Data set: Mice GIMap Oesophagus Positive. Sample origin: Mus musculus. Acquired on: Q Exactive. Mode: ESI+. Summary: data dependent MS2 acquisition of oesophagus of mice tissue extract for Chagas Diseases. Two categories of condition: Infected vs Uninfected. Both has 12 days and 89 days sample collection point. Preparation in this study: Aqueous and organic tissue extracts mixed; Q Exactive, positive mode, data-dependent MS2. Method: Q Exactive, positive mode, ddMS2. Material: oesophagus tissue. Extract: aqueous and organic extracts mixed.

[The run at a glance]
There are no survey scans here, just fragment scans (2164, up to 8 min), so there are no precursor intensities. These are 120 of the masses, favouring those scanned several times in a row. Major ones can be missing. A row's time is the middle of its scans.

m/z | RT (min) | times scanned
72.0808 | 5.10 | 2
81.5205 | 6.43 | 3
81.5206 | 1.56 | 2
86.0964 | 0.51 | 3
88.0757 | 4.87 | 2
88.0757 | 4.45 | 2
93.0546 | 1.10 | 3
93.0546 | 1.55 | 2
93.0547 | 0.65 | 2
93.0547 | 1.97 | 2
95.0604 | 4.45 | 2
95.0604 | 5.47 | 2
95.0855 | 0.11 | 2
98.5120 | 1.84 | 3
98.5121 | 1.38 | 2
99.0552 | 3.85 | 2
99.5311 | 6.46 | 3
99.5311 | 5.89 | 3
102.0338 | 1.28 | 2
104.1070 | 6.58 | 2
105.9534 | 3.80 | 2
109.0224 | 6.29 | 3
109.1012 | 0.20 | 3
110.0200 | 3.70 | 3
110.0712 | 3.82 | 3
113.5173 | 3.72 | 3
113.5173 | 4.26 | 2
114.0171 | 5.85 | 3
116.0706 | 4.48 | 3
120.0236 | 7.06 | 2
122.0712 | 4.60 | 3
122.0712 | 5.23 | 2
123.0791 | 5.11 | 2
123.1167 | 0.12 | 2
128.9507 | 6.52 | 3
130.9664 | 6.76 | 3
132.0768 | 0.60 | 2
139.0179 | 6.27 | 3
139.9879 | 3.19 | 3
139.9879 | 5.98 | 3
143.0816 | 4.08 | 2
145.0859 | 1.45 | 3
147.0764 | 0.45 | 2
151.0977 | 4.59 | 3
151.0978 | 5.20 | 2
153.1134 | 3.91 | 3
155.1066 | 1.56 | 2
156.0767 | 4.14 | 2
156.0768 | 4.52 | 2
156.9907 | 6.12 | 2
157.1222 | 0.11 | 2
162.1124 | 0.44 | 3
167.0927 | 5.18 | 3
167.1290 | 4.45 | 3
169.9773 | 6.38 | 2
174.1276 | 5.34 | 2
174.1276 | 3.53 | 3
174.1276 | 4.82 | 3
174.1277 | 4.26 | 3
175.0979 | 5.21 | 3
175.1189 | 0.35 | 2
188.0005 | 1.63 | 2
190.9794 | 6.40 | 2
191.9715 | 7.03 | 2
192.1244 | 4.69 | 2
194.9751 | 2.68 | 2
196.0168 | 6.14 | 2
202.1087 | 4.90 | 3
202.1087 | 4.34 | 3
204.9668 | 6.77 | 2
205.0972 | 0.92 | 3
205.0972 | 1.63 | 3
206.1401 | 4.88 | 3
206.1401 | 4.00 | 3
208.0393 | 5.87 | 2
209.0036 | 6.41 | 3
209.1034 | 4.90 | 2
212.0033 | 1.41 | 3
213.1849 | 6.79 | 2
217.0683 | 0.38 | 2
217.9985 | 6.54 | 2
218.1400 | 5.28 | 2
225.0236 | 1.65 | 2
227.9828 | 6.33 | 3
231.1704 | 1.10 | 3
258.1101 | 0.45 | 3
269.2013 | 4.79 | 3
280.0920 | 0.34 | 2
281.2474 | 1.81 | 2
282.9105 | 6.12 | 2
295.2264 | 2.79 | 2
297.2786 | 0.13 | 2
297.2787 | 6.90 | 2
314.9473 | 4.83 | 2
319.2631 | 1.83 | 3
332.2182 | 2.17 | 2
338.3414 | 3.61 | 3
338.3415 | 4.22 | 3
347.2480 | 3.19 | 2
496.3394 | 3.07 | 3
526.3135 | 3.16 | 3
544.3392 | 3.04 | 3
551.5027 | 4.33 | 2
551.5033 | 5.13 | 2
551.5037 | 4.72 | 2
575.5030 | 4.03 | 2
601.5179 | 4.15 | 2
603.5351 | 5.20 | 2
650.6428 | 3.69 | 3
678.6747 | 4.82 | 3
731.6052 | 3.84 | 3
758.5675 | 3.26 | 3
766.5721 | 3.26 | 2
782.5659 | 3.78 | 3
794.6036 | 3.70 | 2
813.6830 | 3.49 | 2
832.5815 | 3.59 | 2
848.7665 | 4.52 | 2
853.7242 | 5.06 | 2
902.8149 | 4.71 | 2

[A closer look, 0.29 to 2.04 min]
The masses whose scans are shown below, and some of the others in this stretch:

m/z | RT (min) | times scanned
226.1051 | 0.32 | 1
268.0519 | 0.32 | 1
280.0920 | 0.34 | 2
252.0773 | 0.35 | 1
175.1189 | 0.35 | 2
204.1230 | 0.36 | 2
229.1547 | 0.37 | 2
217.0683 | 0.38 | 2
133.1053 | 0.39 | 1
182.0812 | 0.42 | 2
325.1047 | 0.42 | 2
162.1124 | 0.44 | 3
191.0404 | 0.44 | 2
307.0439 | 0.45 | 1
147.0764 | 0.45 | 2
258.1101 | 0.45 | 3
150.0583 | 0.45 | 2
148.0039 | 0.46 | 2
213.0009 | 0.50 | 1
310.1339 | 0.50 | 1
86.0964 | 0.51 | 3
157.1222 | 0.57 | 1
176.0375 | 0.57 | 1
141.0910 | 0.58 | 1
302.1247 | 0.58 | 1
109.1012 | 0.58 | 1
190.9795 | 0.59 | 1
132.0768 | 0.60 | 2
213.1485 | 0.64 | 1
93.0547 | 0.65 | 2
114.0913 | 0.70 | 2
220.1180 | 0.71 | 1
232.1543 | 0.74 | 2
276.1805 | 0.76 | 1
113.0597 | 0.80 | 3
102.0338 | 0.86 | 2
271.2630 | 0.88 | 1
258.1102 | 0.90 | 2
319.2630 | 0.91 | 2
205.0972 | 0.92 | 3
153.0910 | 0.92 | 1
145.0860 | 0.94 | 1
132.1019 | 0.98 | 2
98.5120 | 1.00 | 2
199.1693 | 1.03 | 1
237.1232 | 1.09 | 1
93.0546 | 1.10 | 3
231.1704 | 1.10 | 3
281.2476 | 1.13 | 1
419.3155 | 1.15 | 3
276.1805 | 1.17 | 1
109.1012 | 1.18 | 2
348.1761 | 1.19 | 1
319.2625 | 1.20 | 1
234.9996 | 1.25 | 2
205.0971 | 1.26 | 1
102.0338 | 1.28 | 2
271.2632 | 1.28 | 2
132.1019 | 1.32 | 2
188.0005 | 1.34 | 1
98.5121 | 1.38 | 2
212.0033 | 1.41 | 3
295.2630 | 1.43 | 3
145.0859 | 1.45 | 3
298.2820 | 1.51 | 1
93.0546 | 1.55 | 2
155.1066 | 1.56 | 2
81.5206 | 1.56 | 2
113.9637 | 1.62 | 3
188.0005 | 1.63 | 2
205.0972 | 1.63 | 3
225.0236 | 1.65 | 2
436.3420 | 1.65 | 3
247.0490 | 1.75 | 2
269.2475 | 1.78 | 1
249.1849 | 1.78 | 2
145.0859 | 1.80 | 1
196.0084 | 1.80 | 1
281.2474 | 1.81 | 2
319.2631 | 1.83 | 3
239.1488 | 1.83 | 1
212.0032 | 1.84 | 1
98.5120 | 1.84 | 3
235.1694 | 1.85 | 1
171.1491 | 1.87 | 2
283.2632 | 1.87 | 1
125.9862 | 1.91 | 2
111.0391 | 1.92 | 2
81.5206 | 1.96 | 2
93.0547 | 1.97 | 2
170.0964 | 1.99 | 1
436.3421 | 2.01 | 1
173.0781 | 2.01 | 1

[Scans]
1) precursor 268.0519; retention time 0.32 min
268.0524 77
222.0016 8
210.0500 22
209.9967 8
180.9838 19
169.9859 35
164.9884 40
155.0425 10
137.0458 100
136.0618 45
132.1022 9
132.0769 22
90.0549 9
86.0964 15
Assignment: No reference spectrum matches. No formula scored well. Small ions: 136.0618 C5H6N5+.

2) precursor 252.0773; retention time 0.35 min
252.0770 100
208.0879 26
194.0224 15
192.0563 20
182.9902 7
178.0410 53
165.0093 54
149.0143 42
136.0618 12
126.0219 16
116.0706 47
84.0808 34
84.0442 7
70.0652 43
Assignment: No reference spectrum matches. No formula scored well. Precursor loses CO2 to 208.0879, C2H4O2 to 192.0563. Small ions: 136.0618 C5H6N5+, 84.0808 C5H10N+, 84.0442 C4H6NO+, 70.0652 C4H8N+.

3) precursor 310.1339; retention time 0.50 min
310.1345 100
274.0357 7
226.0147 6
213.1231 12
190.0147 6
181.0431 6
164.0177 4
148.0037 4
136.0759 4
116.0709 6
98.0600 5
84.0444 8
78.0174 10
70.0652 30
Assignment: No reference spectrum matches. No formula scored well. Small ions: 116.0709 C5H10NO2+, 98.0600 C5H8NO+, 84.0444 C4H6NO+, 70.0652 C4H8N+.

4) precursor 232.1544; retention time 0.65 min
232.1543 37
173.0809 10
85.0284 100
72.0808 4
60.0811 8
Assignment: CAR 4:0, C11H21NO4, [M+H]+; acylcarnitine by its class-specific fragments. The spectrum gives chain length, not branching or attachment site.
Peak assignments:
60.0811: C3H10N+
72.0808: C4H10N+
85.0284: C4H5O2+
173.0809: C8H13O4+ (loss of C3H9N)
232.1543: C11H22NO4+ precursor

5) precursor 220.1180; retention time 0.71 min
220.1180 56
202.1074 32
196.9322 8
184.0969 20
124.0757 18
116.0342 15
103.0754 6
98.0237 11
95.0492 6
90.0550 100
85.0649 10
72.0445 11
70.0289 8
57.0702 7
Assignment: pantothenic acid, C9H17NO5, [M+H]+, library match (level 2). SMILES CC(C)(CO)C(O)C(=O)NCCC(=O)O.
Peak assignments:
57.0702: C4H9+
70.0289: C3H4NO+
72.0445: C3H6NO+
85.0649: C5H9O+
90.0550: C3H8NO2+
95.0492: C6H7O+
98.0237: C4H4NO2+
103.0754: C5H11O2+
116.0342: C4H6NO3+
124.0757: C7H10NO+
184.0969: C9H14NO3+ (loss of 2 H2O)
202.1074: C9H16NO4+ (loss of H2O)
220.1180: C9H18NO5+ precursor

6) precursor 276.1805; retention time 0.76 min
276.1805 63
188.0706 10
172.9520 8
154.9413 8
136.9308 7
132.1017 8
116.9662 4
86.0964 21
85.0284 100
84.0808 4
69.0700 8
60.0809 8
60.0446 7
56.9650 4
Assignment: Lipid: CAR 6:0;O (C13H25NO5, [M+H]+).
Peak assignments:
60.0446: C2H6NO+
60.0809: C3H10N+
69.0700: C5H9+
84.0808: C5H10N+
85.0284: C4H5O2+
86.0964: C5H12N+
132.1017: C6H14NO2+
276.1805: C13H26NO5+ precursor

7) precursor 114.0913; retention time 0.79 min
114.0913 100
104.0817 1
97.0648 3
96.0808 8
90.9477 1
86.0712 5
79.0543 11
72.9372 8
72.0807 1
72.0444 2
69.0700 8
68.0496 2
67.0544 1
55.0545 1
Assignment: Likely formula C6H11NO ([M+H]+, ion C6H12NO+). Estimated probability 0.77.
Peak assignments:
55.0545: C4H7+ (loss of C2H5NO)
67.0544: C5H7+ (loss of CH5NO)
68.0496: C4H6N+ (loss of C2H6O)
69.0700: C5H9+ (loss of CH3NO)
72.0444: C3H6NO+ (loss of C3H6)
72.0807: C4H10N+ (loss of C2H2O)
79.0543: C6H7+ (loss of H2O + NH3)
96.0808: C6H10N+ (loss of H2O)
97.0648: C6H9O+ (loss of NH3)
114.0913: C6H12NO+ precursor
Structure candidates, most likely first:
Caprolactam, OC1=NCCCCC1 as [M+H]+ (36%)
Aminocaproic acid, NCCCCCC(=O)O as [M+H-H2O]+ (4%)
other (60%)

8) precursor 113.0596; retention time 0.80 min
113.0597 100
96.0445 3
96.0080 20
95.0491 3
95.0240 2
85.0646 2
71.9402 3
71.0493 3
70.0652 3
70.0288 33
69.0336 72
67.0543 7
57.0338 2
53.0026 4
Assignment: Composition C6H9O2+; not identified further. Estimated probability 0.99.
Peak assignments:
53.0026: C3HO+ (loss of C3H8O)
67.0543: C5H7+ (loss of CH2O2)
69.0336: C4H5O+ (loss of C2H4O)
71.0493: C4H7O+ (loss of C2H2O)
113.0597: C6H9O2+ precursor
Structure candidates for C6H10O3 [M+H-H2O]+, most likely first:
(Hydroxyethyl)methacrylate, C=C(C)C(=O)OCCO (30%)
other (70%)

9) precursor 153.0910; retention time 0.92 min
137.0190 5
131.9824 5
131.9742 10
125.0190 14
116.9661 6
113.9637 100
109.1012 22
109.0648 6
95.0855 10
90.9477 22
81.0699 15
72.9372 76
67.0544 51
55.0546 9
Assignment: Ion formula probably C9H13O2+. Some main peaks are unassigned, so the spectrum may be mixed.

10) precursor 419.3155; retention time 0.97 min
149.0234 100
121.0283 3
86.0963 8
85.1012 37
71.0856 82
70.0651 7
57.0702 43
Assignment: Level 4: C26H42O4 | [M+H]+.
Peak assignments:
57.0702: C4H9+
71.0856: C5H11+
85.1012: C6H13+
149.0234: C8H5O3+

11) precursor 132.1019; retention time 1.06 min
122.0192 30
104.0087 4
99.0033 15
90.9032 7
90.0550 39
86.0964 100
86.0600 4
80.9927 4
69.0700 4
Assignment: Likely formula C6H13NO2 ([M+H]+, ion C6H14NO2+). Estimated probability 0.99. Class: Carboxylic acids and derivatives.
Peak assignments:
86.0600: C4H8NO+ (loss of C2H6O)
86.0964: C5H12N+ (loss of CH2O2)
90.0550: C3H8NO2+ (loss of C3H6)
Structure candidates for C6H13NO2 [M+H]+, most likely first:
Leucine, CC(C)CC(N)C(=O)O (21%)
Isoleucine, CCC(C)C(N)C(=O)O (13%)
Norleucine, CCCCC(N)C(=O)O (3%)
other (63%)

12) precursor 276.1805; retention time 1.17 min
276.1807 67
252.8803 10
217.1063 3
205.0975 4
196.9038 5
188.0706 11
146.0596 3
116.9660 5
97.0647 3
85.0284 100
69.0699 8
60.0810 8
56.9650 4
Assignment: Lipid: CAR 6:0;O (C13H25NO5, [M+H]+). The places of the oxygens and of any double bond are not determined.
Peak assignments:
60.0810: C3H10N+
69.0699: C5H9+
85.0284: C4H5O2+
276.1807: C13H26NO5+ precursor

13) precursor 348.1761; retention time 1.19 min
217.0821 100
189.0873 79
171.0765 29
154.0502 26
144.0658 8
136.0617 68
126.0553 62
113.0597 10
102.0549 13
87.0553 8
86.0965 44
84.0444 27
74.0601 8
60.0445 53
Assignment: Tentatively Ser-Glu-Ile, CCC(C)C(NC(=O)C(CCC(=O)O)NC(=O)C(N)CO)C(=O)O or a related isomer (C14H25N3O7, [M+H]+). Estimated probability 0.51.
Peak assignments:
60.0445: C2H6NO+
74.0601: C3H8NO+
84.0444: C4H6NO+
86.0965: C5H12N+
87.0553: C3H7N2O+
102.0549: C4H8NO2+
113.0597: C6H9O2+
126.0553: C6H8NO2+
144.0658: C6H10NO3+
154.0502: C7H8NO3+
171.0765: C7H11N2O3+
189.0873: C7H13N2O4+
217.0821: C8H13N2O5+
Structure candidates for C14H25N3O7 [M+H]+, most likely first:
Ser-Glu-Ile, CCC(C)C(NC(=O)C(CCC(=O)O)NC(=O)C(N)CO)C(=O)O (12%)
Ser-Glu-Leu, CC(C)CC(NC(=O)C(CCC(=O)O)NC(=O)C(N)CO)C(=O)O (12%)
other (76%)

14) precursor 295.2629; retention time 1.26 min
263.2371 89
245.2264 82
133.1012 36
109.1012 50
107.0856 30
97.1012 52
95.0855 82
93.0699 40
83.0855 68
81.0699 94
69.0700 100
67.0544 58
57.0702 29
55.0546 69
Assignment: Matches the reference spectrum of FA 18:1;O methyl ester: C19H36O3, ion [M+H-H2O]+.
Peak assignments:
55.0546: C4H7+
57.0702: C4H9+
67.0544: C5H7+
69.0700: C5H9+
81.0699: C6H9+
83.0855: C6H11+
93.0699: C7H9+
95.0855: C7H11+
97.1012: C7H13+
107.0856: C8H11+
109.1012: C8H13+
133.1012: C10H13+
245.2264: C18H29+
263.2371: C18H31O+ (loss of CH4O)

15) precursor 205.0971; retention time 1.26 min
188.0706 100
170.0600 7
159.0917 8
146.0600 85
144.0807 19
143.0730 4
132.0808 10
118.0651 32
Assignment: Neutral formula C11H12N2O2 ([M+H]+); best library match Tryptophan, SMILES NC(Cc1c[nH]c2ccccc12)C(=O)O. No standard was run, so an isomer is possible.
Peak assignments:
118.0651: C8H8N+ (loss of C3H5NO2)
132.0808: C9H10N+ (loss of C2H3NO2)
144.0807: C10H10N+ (loss of CH3NO2)
146.0600: C9H8NO+ (loss of C2H5NO)
159.0917: C10H11N2+ tryptophan immonium
170.0600: C11H8NO+ (loss of H2O + NH3)
188.0706: C11H10NO2+ (loss of NH3)

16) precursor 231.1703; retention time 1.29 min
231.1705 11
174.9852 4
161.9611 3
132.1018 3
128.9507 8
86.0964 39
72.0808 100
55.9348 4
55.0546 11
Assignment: Tentative: ValylIsoleucine (C11H22N2O3, [M+H]+), CCC(C)C(NC(=O)C(N)C(C)C)C(=O)O, or a close isomer.
Peak assignments:
55.0546: C4H7+
72.0808: C4H10N+
86.0964: C5H12N+
132.1018: C6H14NO2+ (loss of C5H9NO)
231.1705: C11H23N2O3+ precursor

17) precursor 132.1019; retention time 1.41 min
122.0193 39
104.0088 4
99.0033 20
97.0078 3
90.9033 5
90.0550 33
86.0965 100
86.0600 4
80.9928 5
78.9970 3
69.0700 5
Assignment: Likely formula C6H13NO2 ([M+H]+, ion C6H14NO2+). Estimated probability 0.99.
Peak assignments:
69.0700: C5H9+ (loss of CH5NO2)
86.0600: C4H8NO+ (loss of C2H6O)
86.0965: C5H12N+ (loss of CH2O2)
90.0550: C3H8NO2+ (loss of C3H6)
Structure candidates for C6H13NO2 [M+H]+, most likely first:
Leucine, CC(C)CC(N)C(=O)O (21%)
Isoleucine, CCC(C)C(N)C(=O)O (13%)
Norleucine, CCCCC(N)C(=O)O (3%)
other (63%)

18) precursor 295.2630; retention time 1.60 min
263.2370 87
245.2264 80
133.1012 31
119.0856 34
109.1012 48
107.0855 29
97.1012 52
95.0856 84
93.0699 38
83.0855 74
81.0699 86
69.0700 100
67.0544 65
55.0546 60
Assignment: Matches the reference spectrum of FA 18:1;O methyl ester: C19H36O3, ion [M+H-H2O]+. Only the carbons, unsaturation and extra oxygens of the chain are known.
Peak assignments:
55.0546: C4H7+
67.0544: C5H7+
69.0700: C5H9+
81.0699: C6H9+
83.0855: C6H11+
93.0699: C7H9+
95.0856: C7H11+
97.1012: C7H13+
107.0855: C8H11+
109.1012: C8H13+
119.0856: C9H11+
133.1012: C10H13+
245.2264: C18H29+
263.2370: C18H31O+ (loss of CH4O)

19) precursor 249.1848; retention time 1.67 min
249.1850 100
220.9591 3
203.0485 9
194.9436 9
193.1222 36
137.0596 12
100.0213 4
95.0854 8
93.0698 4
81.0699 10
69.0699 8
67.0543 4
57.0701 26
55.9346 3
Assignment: Likely formula C16H24O2 ([M+H]+, ion C16H25O2+). Estimated probability 0.92.
Peak assignments:
57.0701: C4H9+
67.0543: C5H7+
69.0699: C5H9+
81.0699: C6H9+
93.0698: C7H9+
95.0854: C7H11+
137.0596: C8H9O2+
193.1222: C12H17O2+ (loss of C4H8)
249.1850: C16H25O2+ precursor
Structure candidates for C16H24O2 [M+H]+, most likely first:
3',5'-Bis(tert-butyl)-4'-hydroxyacetophenone, CC(=O)c1cc(C(C)(C)C)c(O)c(C(C)(C)C)c1 (33%)
other (67%)

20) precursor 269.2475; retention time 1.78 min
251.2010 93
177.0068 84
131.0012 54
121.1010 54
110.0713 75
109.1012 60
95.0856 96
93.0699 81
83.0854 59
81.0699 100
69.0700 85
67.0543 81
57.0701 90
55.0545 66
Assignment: Composition C17H33O2+; not identified further. Estimated probability 1.00.
Peak assignments:
55.0545: C4H7+
57.0701: C4H9+
67.0543: C5H7+
69.0700: C5H9+
81.0699: C6H9+
83.0854: C6H11+
93.0699: C7H9+
95.0856: C7H11+
109.1012: C8H13+
121.1010: C9H13+

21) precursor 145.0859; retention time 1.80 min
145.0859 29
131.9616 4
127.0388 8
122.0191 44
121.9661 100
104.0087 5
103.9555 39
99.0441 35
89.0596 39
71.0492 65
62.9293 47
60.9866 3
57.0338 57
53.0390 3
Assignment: Composition C7H13O3+; not identified further. Some main peaks are unassigned, so the spectrum may be mixed.

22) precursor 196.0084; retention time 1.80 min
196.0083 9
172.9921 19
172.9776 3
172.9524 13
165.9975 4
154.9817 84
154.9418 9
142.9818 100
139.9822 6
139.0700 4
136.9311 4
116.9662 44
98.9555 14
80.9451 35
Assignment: Reads as inorganic or metal-containing ion. Estimated probability 0.80.

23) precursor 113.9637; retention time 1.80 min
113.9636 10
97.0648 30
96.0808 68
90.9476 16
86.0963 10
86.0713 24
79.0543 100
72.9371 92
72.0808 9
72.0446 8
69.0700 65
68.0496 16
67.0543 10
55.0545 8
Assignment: Probably not a sample metabolite as such: iron adduct ion, FeC2H4NO+. Estimated probability 0.97.

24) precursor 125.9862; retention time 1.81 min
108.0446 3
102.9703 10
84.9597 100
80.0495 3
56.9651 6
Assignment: Probably not a sample metabolite as such: calcium adduct ion, CaC3H4NO2+. Estimated probability 0.65.

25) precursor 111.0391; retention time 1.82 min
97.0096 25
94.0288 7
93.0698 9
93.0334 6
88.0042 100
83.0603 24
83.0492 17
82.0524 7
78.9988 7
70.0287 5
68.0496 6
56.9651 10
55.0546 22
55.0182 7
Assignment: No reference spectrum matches. No formula scored well.

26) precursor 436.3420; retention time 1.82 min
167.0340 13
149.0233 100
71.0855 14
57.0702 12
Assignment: Likely formula C26H42O4 ([M+NH4]+, ion C26H46NO4+). Estimated probability 0.93.
Peak assignments:
57.0702: C4H9+
71.0855: C5H11+
149.0233: C8H5O3+
167.0340: C8H7O4+
Structure candidates for C26H42O4 [M+NH4]+, most likely first:
Dinonyl phthalate, CCCCCCCCCOC(=O)c1ccccc1C(=O)OCCCCCCCCC (11%)
Octyl decyl phthalate, CCCCCCCCCCOC(=O)c1ccccc1C(=O)OCCCCCCCC (5%)
1-O-heptyl 2-O-undecyl benzene-1,2-dicarboxylate, CCCCCCCCCCCOC(=O)c1ccccc1C(=O)OCCCCCCC (4%)
bis(2-ethylheptyl) benzene-1,2-dicarboxylate, CCCCCC(CC)COC(=O)c1ccccc1C(=O)OCC(CC)CCCCC (3%)
other (77%)

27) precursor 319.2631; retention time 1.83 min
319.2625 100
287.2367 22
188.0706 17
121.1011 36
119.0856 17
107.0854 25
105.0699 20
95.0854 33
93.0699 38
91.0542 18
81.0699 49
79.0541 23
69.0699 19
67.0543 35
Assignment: Tentatively the lipid FA 20:3;O methyl ester (C21H36O3, [M+H-H2O]+). Estimated probability 0.78.
Peak assignments:
67.0543: C5H7+
69.0699: C5H9+
79.0541: C6H7+
81.0699: C6H9+
91.0542: C7H7+
93.0699: C7H9+
95.0854: C7H11+
105.0699: C8H9+
107.0854: C8H11+
119.0856: C9H11+
121.1011: C9H13+
287.2367: C20H31O+ (loss of CH4O)
319.2625: C21H35O2+ precursor

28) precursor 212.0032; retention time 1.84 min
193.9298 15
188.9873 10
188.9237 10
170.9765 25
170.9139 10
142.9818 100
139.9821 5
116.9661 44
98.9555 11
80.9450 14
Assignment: Reads as inorganic or metal-containing ion. This scan alone may not settle the call. Estimated probability 0.78.

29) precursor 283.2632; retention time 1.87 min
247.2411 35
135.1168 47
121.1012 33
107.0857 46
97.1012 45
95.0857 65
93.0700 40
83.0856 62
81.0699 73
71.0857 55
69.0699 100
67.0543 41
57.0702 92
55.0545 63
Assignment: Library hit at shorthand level: FA 18:1 | C18H34O2 | [M+H]+.
Peak assignments:
55.0545: C4H7+
57.0702: C4H9+
67.0543: C5H7+
69.0699: C5H9+
71.0857: C5H11+
81.0699: C6H9+
83.0856: C6H11+
93.0700: C7H9+
95.0857: C7H11+
97.1012: C7H13+
107.0857: C8H11+
121.1012: C9H13+
135.1168: C10H15+
247.2411: C18H31+ (loss of 2 H2O)

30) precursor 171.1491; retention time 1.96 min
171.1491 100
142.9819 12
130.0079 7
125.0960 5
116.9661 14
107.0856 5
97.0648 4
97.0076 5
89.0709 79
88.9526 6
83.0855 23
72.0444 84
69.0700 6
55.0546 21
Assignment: Likely formula C9H18N2O ([M+H]+, ion C9H19N2O+). Estimated probability 0.90.
Peak assignments:
55.0546: C4H7+
69.0700: C5H9+
72.0444: C3H6NO+ (loss of C6H13N)
83.0855: C6H11+ (loss of C3H8N2O)
89.0709: C3H9N2O+ (loss of C6H10)
97.0648: C6H9O+ (loss of C3H10N2)
107.0856: C8H11+
125.0960: C8H13O+ (loss of CH6N2)
171.1491: C9H19N2O+ precursor
Structure candidates for C9H18N2O [M+H]+, most likely first:
3-Cyclohexyl-1,1-dimethylurea, CN(C)C(=O)NC1CCCCC1 (32%)
other (68%)

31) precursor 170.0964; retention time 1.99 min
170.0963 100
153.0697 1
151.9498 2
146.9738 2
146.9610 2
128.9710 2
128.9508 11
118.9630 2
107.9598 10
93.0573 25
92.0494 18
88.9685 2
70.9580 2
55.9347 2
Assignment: Composition C12H12N+; not identified further. Estimated probability 1.00.
Peak assignments:
92.0494: C6H6N+ (loss of C6H6)
93.0573: C6H7N+•
153.0697: C12H9+ (loss of NH3)
170.0963: C12H12N+ precursor

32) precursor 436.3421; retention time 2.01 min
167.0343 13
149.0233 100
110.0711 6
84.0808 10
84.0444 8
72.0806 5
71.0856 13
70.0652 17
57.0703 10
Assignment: Likely formula C26H42O4 ([M+NH4]+, ion C26H46NO4+). Estimated probability 0.99.
Peak assignments:
57.0703: C4H9+
71.0856: C5H11+
149.0233: C8H5O3+
167.0343: C8H7O4+

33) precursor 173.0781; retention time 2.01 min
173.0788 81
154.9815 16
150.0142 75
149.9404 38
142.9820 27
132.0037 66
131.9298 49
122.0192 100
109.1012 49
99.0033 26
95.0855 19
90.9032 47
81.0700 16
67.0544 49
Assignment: Ion formula probably C6H14NaO4+. This ion alone may not settle the call. Some main peaks are unassigned, so the spectrum may be mixed.

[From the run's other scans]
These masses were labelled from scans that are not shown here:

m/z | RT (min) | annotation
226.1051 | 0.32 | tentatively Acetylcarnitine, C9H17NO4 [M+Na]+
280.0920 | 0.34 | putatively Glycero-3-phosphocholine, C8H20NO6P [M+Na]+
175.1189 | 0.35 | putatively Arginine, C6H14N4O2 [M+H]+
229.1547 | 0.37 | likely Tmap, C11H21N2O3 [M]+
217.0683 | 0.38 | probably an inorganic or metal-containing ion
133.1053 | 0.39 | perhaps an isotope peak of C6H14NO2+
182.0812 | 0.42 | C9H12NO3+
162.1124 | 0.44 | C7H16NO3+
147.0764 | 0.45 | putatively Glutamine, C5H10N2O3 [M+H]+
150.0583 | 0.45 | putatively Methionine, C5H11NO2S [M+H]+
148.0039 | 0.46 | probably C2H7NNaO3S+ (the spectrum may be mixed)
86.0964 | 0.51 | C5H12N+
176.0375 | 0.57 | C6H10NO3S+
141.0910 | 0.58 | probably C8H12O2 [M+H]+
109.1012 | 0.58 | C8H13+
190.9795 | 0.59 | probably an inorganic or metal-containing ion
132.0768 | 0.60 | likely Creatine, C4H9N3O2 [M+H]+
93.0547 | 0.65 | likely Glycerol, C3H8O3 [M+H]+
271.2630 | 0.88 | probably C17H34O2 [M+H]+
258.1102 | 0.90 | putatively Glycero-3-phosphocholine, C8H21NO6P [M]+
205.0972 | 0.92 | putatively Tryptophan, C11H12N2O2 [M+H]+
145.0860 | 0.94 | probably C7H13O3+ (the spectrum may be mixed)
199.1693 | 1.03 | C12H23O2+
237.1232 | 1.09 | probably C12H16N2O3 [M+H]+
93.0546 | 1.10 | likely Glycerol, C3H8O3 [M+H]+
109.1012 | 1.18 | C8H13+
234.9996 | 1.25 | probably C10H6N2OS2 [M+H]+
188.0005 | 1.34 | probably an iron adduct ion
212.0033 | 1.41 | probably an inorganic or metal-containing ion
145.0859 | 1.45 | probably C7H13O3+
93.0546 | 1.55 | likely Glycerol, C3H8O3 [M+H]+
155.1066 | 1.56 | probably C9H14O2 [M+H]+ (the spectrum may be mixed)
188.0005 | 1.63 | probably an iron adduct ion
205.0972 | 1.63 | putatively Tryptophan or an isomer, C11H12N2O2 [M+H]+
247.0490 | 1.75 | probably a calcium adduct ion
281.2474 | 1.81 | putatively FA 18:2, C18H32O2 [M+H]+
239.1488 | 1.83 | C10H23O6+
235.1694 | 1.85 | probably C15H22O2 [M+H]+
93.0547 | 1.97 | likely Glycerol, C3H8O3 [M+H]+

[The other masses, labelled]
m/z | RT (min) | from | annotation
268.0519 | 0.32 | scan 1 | unlabelled
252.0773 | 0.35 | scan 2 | unlabelled
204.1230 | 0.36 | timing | probably [M+H]+ of the molecule that gives 226.1051 (tentatively Acetylcarnitine)
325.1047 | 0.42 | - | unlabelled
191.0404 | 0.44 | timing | probably [M+2Na-H]+ of the molecule that gives 147.0764 (putatively Glutamine)
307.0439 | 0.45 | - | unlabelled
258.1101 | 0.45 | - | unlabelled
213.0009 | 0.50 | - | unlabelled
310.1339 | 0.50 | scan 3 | unlabelled
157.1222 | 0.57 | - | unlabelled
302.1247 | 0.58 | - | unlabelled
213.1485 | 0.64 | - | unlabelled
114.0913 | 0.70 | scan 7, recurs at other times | probably C6H11NO [M+H]+ (perhaps background, or a peak's tail)
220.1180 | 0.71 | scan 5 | putatively pantothenic acid, C9H17NO5 [M+H]+
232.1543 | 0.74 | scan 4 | CAR 4:0, C11H21NO4 [M+H]+
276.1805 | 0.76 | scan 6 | CAR 6:0;O, C13H25NO5 [M+H]+
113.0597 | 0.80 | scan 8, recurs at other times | C6H9O2+ (perhaps background, or a peak's tail)
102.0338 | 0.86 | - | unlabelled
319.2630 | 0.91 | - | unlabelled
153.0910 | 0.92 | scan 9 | tentatively C9H13O2+ (the spectrum may be mixed)
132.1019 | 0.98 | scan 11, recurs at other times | probably C6H13NO2 [M+H]+ (perhaps background, or a peak's tail)
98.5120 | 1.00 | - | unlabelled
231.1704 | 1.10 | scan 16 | tentatively ValylIsoleucine or an isomer, C11H22N2O3 [M+H]+
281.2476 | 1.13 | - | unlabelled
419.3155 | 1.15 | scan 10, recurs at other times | probably C26H42O4 [M+H]+ (perhaps background, or a peak's tail)
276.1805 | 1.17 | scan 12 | CAR 6:0;O, C13H25NO5 [M+H]+
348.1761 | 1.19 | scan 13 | tentatively Ser-Glu-Ile or an isomer, C14H25N3O7 [M+H]+
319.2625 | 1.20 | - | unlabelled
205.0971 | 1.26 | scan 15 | putatively Tryptophan, C11H12N2O2 [M+H]+
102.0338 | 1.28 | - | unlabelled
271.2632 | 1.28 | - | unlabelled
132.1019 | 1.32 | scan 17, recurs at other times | probably C6H13NO2 [M+H]+ (perhaps background, or a peak's tail)
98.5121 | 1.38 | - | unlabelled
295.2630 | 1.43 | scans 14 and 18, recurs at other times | putatively FA 18:1;O methyl ester, C19H36O3 [M+H-H2O]+ (perhaps background, or a peak's tail)
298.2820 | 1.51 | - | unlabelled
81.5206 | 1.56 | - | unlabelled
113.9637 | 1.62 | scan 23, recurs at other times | probably an iron adduct ion (perhaps background, or a peak's tail)
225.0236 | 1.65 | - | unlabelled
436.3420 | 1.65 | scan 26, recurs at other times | probably C26H42O4 [M+NH4]+ (perhaps background, or a peak's tail)
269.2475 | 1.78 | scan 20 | C17H33O2+
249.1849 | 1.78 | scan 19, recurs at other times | probably C16H24O2 [M+H]+ (perhaps background, or a peak's tail)
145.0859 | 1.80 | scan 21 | probably C7H13O3+ (the spectrum may be mixed)
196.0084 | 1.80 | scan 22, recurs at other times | probably an inorganic or metal-containing ion (perhaps background, or a peak's tail)
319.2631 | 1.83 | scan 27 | tentatively FA 20:3;O methyl ester, C21H36O3 [M+H-H2O]+
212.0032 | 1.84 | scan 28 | probably an inorganic or metal-containing ion
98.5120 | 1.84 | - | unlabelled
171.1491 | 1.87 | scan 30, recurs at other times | probably C9H18N2O [M+H]+ (perhaps background, or a peak's tail)
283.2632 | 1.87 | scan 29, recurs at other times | putatively FA 18:1, C18H34O2 [M+H]+ (perhaps background, or a peak's tail)
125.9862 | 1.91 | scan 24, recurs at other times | probably a calcium adduct ion (perhaps background, or a peak's tail)
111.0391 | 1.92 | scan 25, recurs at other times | unlabelled (perhaps background, or a peak's tail)
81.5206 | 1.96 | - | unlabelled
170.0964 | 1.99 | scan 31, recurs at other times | C12H12N+ (perhaps background, or a peak's tail)
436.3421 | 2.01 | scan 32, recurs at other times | probably C26H42O4 [M+NH4]+ (perhaps background, or a peak's tail)
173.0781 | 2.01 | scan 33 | tentatively C6H14NaO4+ (the spectrum may be mixed)

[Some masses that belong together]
- At 0.32 min, 2 masses probably come from one molecule, tentatively Acetylcarnitine (C9H17NO4): 226.1051 [M+Na]+ and 204.1230 [M+H]+.
- At 0.45 min, 2 masses probably come from one molecule, putatively Glutamine (C5H10N2O3): 147.0764 [M+H]+ and 191.0404 [M+2Na-H]+.